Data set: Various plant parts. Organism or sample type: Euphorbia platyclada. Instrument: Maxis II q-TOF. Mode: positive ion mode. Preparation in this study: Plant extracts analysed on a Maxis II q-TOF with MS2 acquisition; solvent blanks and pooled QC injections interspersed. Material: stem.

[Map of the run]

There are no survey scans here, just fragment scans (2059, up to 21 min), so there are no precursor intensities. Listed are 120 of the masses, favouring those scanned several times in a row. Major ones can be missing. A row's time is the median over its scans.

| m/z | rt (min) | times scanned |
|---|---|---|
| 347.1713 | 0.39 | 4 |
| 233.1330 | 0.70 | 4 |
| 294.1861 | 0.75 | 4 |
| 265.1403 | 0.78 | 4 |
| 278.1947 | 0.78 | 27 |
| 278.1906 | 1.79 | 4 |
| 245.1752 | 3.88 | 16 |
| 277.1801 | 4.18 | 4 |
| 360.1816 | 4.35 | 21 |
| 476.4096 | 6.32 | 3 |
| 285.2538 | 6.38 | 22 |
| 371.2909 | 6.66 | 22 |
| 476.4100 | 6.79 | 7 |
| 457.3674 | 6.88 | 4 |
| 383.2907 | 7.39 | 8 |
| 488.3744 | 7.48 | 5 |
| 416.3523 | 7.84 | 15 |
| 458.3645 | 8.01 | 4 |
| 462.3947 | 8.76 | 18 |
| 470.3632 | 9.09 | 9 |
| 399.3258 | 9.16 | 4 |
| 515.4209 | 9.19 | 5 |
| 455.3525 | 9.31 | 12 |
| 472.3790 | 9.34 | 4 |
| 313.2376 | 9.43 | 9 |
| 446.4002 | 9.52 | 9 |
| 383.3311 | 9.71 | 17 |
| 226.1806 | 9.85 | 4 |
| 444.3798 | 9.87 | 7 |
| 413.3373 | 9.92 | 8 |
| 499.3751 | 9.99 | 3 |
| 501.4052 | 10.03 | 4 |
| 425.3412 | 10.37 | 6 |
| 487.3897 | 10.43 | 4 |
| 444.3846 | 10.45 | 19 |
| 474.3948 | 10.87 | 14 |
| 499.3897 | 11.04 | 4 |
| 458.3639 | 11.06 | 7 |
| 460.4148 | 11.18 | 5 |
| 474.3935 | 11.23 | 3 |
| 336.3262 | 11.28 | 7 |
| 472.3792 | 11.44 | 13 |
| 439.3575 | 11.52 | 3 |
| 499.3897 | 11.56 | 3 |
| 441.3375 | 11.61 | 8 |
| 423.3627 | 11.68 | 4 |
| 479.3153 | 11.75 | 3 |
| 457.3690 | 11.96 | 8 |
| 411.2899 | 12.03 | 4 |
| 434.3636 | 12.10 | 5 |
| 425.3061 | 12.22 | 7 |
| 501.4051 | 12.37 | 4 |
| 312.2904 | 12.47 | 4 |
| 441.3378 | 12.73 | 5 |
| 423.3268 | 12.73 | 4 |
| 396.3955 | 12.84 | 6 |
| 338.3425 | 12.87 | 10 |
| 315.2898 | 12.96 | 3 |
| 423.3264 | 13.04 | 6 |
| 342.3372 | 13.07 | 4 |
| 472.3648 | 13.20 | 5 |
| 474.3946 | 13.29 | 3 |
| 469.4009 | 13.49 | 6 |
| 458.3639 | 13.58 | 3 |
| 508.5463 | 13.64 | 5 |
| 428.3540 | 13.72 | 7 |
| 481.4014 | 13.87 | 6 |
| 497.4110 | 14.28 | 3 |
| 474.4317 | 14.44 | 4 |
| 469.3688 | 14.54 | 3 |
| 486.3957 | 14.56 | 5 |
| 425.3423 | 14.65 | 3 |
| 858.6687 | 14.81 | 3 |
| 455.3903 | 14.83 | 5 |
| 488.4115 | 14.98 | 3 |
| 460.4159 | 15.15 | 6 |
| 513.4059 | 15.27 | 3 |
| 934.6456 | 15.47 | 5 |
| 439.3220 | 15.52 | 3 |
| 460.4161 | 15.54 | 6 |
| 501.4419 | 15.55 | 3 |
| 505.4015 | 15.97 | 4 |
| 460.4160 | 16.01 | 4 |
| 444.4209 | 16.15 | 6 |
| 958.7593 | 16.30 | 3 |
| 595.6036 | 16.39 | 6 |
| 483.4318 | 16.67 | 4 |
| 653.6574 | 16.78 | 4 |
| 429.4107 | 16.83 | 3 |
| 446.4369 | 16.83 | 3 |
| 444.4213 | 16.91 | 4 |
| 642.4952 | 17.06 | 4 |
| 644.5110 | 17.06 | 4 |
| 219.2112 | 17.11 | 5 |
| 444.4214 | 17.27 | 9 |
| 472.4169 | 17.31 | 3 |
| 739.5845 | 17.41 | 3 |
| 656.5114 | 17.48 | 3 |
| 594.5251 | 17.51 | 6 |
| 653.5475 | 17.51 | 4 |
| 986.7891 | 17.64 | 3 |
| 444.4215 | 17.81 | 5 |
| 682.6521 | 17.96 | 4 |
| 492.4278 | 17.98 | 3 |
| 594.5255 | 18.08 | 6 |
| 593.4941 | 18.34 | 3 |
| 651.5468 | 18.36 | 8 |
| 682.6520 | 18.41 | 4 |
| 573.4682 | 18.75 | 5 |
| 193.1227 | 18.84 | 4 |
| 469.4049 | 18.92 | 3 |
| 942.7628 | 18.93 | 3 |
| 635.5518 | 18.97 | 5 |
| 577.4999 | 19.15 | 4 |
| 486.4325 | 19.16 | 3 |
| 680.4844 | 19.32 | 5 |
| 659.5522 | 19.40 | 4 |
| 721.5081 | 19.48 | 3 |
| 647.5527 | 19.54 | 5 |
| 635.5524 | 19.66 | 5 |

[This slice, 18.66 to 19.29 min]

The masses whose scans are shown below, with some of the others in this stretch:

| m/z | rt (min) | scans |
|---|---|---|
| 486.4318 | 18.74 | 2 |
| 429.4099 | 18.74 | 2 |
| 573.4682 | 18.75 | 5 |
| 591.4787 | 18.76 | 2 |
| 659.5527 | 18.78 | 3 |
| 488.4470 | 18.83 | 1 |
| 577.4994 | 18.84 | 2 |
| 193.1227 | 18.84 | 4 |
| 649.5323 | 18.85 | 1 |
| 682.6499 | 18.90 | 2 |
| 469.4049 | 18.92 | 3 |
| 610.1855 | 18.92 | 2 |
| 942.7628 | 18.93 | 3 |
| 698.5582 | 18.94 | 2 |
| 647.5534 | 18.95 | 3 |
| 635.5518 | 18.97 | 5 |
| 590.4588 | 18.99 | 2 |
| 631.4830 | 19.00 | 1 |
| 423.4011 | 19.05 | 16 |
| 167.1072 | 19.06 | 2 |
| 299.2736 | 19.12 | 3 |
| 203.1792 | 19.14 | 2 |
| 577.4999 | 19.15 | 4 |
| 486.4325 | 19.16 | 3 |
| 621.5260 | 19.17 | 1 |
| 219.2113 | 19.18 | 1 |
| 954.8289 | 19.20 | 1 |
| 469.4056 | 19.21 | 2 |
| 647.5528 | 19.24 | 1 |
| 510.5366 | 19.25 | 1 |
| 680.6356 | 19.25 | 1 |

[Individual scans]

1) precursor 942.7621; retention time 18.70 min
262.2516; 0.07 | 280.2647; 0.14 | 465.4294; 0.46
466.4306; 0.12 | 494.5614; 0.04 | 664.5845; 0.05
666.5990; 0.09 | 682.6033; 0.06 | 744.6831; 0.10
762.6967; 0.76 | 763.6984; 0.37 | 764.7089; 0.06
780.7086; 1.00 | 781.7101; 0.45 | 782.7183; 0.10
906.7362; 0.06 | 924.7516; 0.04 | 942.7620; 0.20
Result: Tentatively the lipid HexCer 48:2;O5 (C54H103NO11, [M+H]+).
Assigned peaks: 262.2516 C18H32N+; 280.2647 C18H34NO+; 465.4294 C30H57O3+; 494.5614 C34H72N+; 664.5845 C41H78NO5+; 666.5990 C41H80NO5+; 682.6033 C41H80NO6+; 744.6831 C48H90NO4+; 762.6967 C48H92NO5+; 764.7089 C48H94NO5+; 780.7086 C48H94NO6+; 782.7183 C48H96NO6+; 906.7362 C54H100NO9+ loss of 2 H2O; 924.7516 C54H102NO10+ loss of H2O; 942.7620 C54H104NO11+ (precursor)

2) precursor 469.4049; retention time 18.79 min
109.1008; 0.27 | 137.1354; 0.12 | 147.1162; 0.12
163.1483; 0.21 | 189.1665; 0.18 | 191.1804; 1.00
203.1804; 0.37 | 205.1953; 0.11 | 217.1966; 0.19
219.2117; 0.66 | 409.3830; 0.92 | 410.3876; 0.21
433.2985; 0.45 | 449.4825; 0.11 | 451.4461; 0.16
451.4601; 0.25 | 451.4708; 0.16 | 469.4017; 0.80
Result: C32H53O2+; most likely C32H52O2 as [M+H]+. No structure assigned. Likely class: Prenol lipids.
Ranked candidates for C32H52O2 [M+H]+: beta-amyrin acetate, CC(=O)OC1CCC2(C)C(CCC3(C)C2CC=C2C4CC(C)(C)CCC4(C)CCC23C)C1(C)C: 0.07; CC(=O)OC1CCC2(C)C(CCC3(C)C2CC=C2C4C(C)C(C)CCC4(C)CCC23C)C1(C)C: 0.07; something else: 0.86
Assigned peaks: 109.1008 C8H13+; 147.1162 C11H15+; 205.1953 C15H25+; 217.1966 C16H25+; 219.2117 C16H27+; 409.3830 C30H49+ loss of C2H4O2; 469.4017 C32H53O2+ (precursor)

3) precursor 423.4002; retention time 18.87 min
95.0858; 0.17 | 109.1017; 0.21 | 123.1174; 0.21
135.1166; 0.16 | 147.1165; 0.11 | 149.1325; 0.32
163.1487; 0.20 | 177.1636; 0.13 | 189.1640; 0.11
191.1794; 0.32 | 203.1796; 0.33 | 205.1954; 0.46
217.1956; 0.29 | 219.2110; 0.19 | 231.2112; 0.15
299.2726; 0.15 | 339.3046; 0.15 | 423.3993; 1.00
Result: Best ion formula, uncertain: C31H51+.
Assigned peaks: 95.0858 C7H11+; 109.1017 C8H13+; 147.1165 C11H15+; 205.1954 C15H25+; 217.1956 C16H25+; 219.2110 C16H27+; 231.2112 C17H27+; 299.2726 C22H35+; 339.3046 C25H39+ loss of C6H12; 423.3993 C31H51+ (precursor)

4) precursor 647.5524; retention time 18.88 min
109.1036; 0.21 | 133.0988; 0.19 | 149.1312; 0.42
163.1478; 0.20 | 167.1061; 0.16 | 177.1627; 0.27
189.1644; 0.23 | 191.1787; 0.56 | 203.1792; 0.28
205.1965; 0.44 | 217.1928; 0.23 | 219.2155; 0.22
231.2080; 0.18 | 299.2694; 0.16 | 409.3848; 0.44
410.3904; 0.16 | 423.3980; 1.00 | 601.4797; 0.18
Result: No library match. Formula: undetermined.

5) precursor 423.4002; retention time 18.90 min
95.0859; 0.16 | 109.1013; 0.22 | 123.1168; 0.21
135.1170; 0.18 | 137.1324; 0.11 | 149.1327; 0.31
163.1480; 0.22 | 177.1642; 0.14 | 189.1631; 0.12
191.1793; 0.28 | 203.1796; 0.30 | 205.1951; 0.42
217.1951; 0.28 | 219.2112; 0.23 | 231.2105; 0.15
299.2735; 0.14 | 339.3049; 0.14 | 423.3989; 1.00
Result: Best ion formula, uncertain: C31H51+.
Assigned peaks: 95.0859 C7H11+; 109.1013 C8H13+; 205.1951 C15H25+; 217.1951 C16H25+; 219.2112 C16H27+; 231.2105 C17H27+; 299.2735 C22H35+; 339.3049 C25H39+ loss of C6H12; 423.3989 C31H51+ (precursor)

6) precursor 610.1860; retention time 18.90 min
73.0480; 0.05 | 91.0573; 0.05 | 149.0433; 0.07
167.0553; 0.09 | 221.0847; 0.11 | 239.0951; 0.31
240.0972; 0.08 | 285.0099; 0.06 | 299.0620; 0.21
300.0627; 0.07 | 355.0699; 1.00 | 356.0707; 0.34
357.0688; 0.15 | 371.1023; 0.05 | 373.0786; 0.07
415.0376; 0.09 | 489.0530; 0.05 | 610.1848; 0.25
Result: Reads as siloxane background ion.

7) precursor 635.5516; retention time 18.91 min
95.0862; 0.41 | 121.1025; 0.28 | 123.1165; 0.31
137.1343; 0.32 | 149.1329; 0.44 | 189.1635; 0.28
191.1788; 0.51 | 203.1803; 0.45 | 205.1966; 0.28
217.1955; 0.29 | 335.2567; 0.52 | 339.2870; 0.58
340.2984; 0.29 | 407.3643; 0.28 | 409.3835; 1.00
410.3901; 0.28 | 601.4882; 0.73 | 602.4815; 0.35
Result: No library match. Formula: undetermined. By mass alone: 95.0862 C7H11+.

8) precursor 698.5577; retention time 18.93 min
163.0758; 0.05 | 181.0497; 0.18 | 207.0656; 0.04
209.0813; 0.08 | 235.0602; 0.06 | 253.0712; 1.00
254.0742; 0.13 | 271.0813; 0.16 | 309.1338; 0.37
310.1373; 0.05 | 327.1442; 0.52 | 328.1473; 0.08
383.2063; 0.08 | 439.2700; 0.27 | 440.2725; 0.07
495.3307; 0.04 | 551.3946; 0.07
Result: C40H76NO8+; most likely C40H72O8 as [M+NH4]+. No structure assigned.
Assigned peaks: 163.0758 C10H11O2+; 181.0497 C9H9O4+; 207.0656 C11H11O4+; 209.0813 C11H13O4+; 235.0602 C12H11O5+; 253.0712 C12H13O6+; 271.0813 C12H15O7+; 309.1338 C16H21O6+; 327.1442 C16H23O7+; 383.2063 C20H31O7+

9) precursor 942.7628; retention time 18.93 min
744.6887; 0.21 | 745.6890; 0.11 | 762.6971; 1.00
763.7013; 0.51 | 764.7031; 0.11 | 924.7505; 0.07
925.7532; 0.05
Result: Tentatively the lipid HexCer 48:2;O5 (C54H103NO11, [M+H]+).
Assigned peaks: 744.6887 C48H90NO4+; 762.6971 C48H92NO5+; 763.7013 C52H91O3+; 924.7505 C54H102NO10+ loss of H2O

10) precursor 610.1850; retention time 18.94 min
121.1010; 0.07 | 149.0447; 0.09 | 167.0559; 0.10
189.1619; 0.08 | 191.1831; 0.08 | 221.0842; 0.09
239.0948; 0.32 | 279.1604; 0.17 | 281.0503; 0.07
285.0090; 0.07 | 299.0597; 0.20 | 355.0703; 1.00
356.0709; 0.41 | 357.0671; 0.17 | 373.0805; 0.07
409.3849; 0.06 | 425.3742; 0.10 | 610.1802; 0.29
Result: Reads as siloxane background ion. A better scan would help confirm this.

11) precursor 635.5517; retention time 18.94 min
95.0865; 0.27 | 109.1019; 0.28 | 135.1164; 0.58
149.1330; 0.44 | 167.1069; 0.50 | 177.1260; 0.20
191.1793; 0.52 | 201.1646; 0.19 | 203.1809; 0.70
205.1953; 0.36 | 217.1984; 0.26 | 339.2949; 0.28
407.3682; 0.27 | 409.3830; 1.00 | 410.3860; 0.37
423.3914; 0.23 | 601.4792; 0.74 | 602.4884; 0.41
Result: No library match. Formula: undetermined. By mass alone: 109.1019 C8H13+, 95.0865 C7H11+.

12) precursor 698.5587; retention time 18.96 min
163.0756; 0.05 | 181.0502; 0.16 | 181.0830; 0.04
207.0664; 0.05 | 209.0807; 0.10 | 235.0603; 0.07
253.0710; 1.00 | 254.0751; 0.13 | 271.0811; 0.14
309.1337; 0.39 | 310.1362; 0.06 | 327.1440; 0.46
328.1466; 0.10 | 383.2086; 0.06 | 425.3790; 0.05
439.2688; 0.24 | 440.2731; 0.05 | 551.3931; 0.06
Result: C40H76NO8+; most likely C40H72O8 as [M+NH4]+. No structure assigned. A better scan would help confirm this.
Assigned peaks: 163.0756 C10H11O2+; 181.0502 C9H9O4+; 207.0664 C11H11O4+; 209.0807 C11H13O4+; 235.0603 C12H11O5+; 253.0710 C12H13O6+; 271.0811 C12H15O7+; 309.1337 C16H21O6+; 327.1440 C16H23O7+

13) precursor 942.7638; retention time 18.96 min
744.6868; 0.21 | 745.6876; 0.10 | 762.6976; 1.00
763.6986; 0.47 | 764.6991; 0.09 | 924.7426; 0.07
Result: Tentatively the lipid HexCer 48:2;O5 (C54H103NO11, [M+H]+).
Assigned peaks: 744.6868 C48H90NO4+; 762.6976 C48H92NO5+; 924.7426 C54H102NO10+ loss of H2O

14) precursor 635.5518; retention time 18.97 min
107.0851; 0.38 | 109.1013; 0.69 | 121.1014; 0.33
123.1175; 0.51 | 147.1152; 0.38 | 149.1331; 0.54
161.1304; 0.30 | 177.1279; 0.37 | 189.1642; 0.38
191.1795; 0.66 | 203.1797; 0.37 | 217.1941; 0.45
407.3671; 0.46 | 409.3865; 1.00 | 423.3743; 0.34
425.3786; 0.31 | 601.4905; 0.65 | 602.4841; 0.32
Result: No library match. Formula: undetermined.

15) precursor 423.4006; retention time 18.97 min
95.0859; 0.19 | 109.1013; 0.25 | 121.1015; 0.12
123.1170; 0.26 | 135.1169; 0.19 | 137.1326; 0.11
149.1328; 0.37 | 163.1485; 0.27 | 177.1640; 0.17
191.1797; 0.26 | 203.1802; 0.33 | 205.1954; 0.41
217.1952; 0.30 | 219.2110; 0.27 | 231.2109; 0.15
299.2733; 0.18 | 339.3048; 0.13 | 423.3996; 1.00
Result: Best ion formula, uncertain: C31H51+.
Assigned peaks: 95.0859 C7H11+; 109.1013 C8H13+; 205.1954 C15H25+; 217.1952 C16H25+; 219.2110 C16H27+; 231.2109 C17H27+; 299.2733 C22H35+; 339.3048 C25H39+ loss of C6H12; 423.3996 C31H51+ (precursor)

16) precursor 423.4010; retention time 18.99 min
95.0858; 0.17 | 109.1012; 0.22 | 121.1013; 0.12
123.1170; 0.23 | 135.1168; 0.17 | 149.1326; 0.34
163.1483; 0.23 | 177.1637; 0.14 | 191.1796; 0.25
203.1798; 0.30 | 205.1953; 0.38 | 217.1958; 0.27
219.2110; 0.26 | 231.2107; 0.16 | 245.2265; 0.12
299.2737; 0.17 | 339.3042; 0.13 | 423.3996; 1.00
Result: Best ion formula, uncertain: C31H51+.
Assigned peaks: 95.0858 C7H11+; 109.1012 C8H13+; 205.1953 C15H25+; 217.1958 C16H25+; 219.2110 C16H27+; 231.2107 C17H27+; 245.2265 C18H29+; 299.2737 C22H35+; 339.3042 C25H39+ loss of C6H12; 423.3996 C31H51+ (precursor)

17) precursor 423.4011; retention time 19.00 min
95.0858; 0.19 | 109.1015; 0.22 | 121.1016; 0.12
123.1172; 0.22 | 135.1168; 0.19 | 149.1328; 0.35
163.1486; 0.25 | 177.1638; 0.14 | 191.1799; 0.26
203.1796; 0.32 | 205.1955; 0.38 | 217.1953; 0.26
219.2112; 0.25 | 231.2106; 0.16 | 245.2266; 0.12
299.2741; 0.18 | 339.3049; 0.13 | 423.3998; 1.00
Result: Best ion formula, uncertain: C31H51+.
Assigned peaks: 95.0858 C7H11+; 109.1015 C8H13+; 205.1955 C15H25+; 217.1953 C16H25+; 219.2112 C16H27+; 231.2106 C17H27+; 245.2266 C18H29+; 299.2741 C22H35+; 339.3049 C25H39+ loss of C6H12; 423.3998 C31H51+ (precursor)

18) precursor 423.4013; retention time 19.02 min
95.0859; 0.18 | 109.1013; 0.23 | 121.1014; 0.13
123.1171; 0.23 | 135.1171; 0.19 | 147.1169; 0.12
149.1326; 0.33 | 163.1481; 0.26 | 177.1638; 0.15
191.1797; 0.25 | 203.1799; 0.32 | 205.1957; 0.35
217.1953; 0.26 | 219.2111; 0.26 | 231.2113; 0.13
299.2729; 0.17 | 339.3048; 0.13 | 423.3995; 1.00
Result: Best ion formula, uncertain: C31H51+.
Assigned peaks: 95.0859 C7H11+; 109.1013 C8H13+; 147.1169 C11H15+; 205.1957 C15H25+; 217.1953 C16H25+; 219.2111 C16H27+; 231.2113 C17H27+; 299.2729 C22H35+; 339.3048 C25H39+ loss of C6H12; 423.3995 C31H51+ (precursor)

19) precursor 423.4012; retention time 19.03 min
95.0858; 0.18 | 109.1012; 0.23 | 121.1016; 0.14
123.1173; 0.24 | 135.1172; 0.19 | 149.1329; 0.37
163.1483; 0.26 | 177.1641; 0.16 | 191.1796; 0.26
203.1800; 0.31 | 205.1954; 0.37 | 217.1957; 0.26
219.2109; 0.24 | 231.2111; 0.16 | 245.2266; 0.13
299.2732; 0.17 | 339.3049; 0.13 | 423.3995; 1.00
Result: Best ion formula, uncertain: C31H51+.
Assigned peaks: 95.0858 C7H11+; 109.1012 C8H13+; 205.1954 C15H25+; 217.1957 C16H25+; 219.2109 C16H27+; 231.2111 C17H27+; 245.2266 C18H29+; 299.2732 C22H35+; 339.3049 C25H39+ loss of C6H12; 423.3995 C31H51+ (precursor)

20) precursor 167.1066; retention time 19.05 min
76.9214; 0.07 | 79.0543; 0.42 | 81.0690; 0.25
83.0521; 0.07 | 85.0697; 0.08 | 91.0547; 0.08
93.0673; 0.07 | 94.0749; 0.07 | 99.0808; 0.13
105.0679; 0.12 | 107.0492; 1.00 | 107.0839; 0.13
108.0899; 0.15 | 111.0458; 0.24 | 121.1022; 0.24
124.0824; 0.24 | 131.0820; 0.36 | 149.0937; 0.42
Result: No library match. Formula: undetermined. By mass alone: 111.0458 C6H7O2+.

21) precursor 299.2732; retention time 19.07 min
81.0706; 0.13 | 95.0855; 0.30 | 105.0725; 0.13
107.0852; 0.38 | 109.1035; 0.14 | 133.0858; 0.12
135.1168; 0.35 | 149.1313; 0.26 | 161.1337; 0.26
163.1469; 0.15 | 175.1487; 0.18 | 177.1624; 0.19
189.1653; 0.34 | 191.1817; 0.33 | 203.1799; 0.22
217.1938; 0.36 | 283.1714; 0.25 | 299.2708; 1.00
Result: Ion formula C22H35+; adduct and structure open.
Assigned peaks: 81.0706 C6H9+; 95.0855 C7H11+; 107.0852 C8H11+; 161.1337 C12H17+; 175.1487 C13H19+; 217.1938 C16H25+ loss of C6H10; 299.2708 C22H35+ (precursor)

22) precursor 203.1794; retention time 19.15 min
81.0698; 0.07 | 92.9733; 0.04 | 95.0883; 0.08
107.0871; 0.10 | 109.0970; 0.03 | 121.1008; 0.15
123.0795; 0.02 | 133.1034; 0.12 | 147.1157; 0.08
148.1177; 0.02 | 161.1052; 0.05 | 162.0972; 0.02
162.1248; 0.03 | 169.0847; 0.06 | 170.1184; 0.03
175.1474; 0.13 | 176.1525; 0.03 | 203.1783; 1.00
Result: Ion formula C15H23+; adduct and structure open.

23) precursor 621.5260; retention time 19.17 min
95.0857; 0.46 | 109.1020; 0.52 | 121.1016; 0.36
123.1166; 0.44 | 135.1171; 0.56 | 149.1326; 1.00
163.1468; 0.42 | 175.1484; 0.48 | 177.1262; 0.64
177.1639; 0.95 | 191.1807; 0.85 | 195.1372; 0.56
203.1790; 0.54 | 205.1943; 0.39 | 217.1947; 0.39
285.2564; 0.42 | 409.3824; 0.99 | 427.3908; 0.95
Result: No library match. Candidate ion formulas, none certain: C42H69O3+, score 0.26. By mass alone: 109.1020 C8H13+.

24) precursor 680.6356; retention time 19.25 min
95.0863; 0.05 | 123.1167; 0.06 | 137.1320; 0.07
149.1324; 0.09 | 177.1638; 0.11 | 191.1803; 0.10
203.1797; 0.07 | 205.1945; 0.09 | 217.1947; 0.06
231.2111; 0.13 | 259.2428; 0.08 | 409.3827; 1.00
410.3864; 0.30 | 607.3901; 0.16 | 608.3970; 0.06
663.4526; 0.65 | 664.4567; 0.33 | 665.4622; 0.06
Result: C46H82NO2+; most likely C46H78O2 as [M+NH4]+. No structure assigned. Some main peaks are unassigned, so the spectrum may be mixed.

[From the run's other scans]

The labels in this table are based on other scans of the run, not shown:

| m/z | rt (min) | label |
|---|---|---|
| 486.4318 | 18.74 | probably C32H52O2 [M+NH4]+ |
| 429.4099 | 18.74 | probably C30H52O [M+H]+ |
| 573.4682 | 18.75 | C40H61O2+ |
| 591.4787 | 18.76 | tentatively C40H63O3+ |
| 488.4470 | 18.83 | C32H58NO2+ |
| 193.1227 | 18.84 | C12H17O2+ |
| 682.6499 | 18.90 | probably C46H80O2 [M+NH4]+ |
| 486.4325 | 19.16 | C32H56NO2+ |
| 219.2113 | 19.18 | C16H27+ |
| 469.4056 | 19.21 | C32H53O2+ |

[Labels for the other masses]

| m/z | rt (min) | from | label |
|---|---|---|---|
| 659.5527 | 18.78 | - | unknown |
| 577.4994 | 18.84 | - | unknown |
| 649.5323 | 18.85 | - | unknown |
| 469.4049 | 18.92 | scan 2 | probably C32H52O2 [M+H]+ |
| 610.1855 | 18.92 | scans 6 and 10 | probably a siloxane background ion |
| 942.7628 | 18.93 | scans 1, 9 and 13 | tentatively HexCer 48:2;O5, C54H103NO11 [M+H]+ |
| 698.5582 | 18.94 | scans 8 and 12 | probably C40H72O8 [M+NH4]+ |
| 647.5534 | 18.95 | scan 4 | unknown |
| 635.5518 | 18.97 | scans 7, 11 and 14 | unknown |
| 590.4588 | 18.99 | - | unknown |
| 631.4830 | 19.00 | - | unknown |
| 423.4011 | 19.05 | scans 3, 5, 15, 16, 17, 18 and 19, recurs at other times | tentatively C31H51+ (perhaps background, or a peak's tail) |
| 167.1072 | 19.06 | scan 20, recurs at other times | unknown (perhaps background, or a peak's tail) |
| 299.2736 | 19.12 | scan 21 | C22H35+ |
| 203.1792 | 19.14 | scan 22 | probably C15H23+ |
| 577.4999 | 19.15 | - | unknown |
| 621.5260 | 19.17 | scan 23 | unknown |
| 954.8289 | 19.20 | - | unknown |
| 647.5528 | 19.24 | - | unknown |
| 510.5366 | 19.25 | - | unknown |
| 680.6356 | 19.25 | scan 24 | probably C46H78O2 [M+NH4]+ (the spectrum may be mixed) |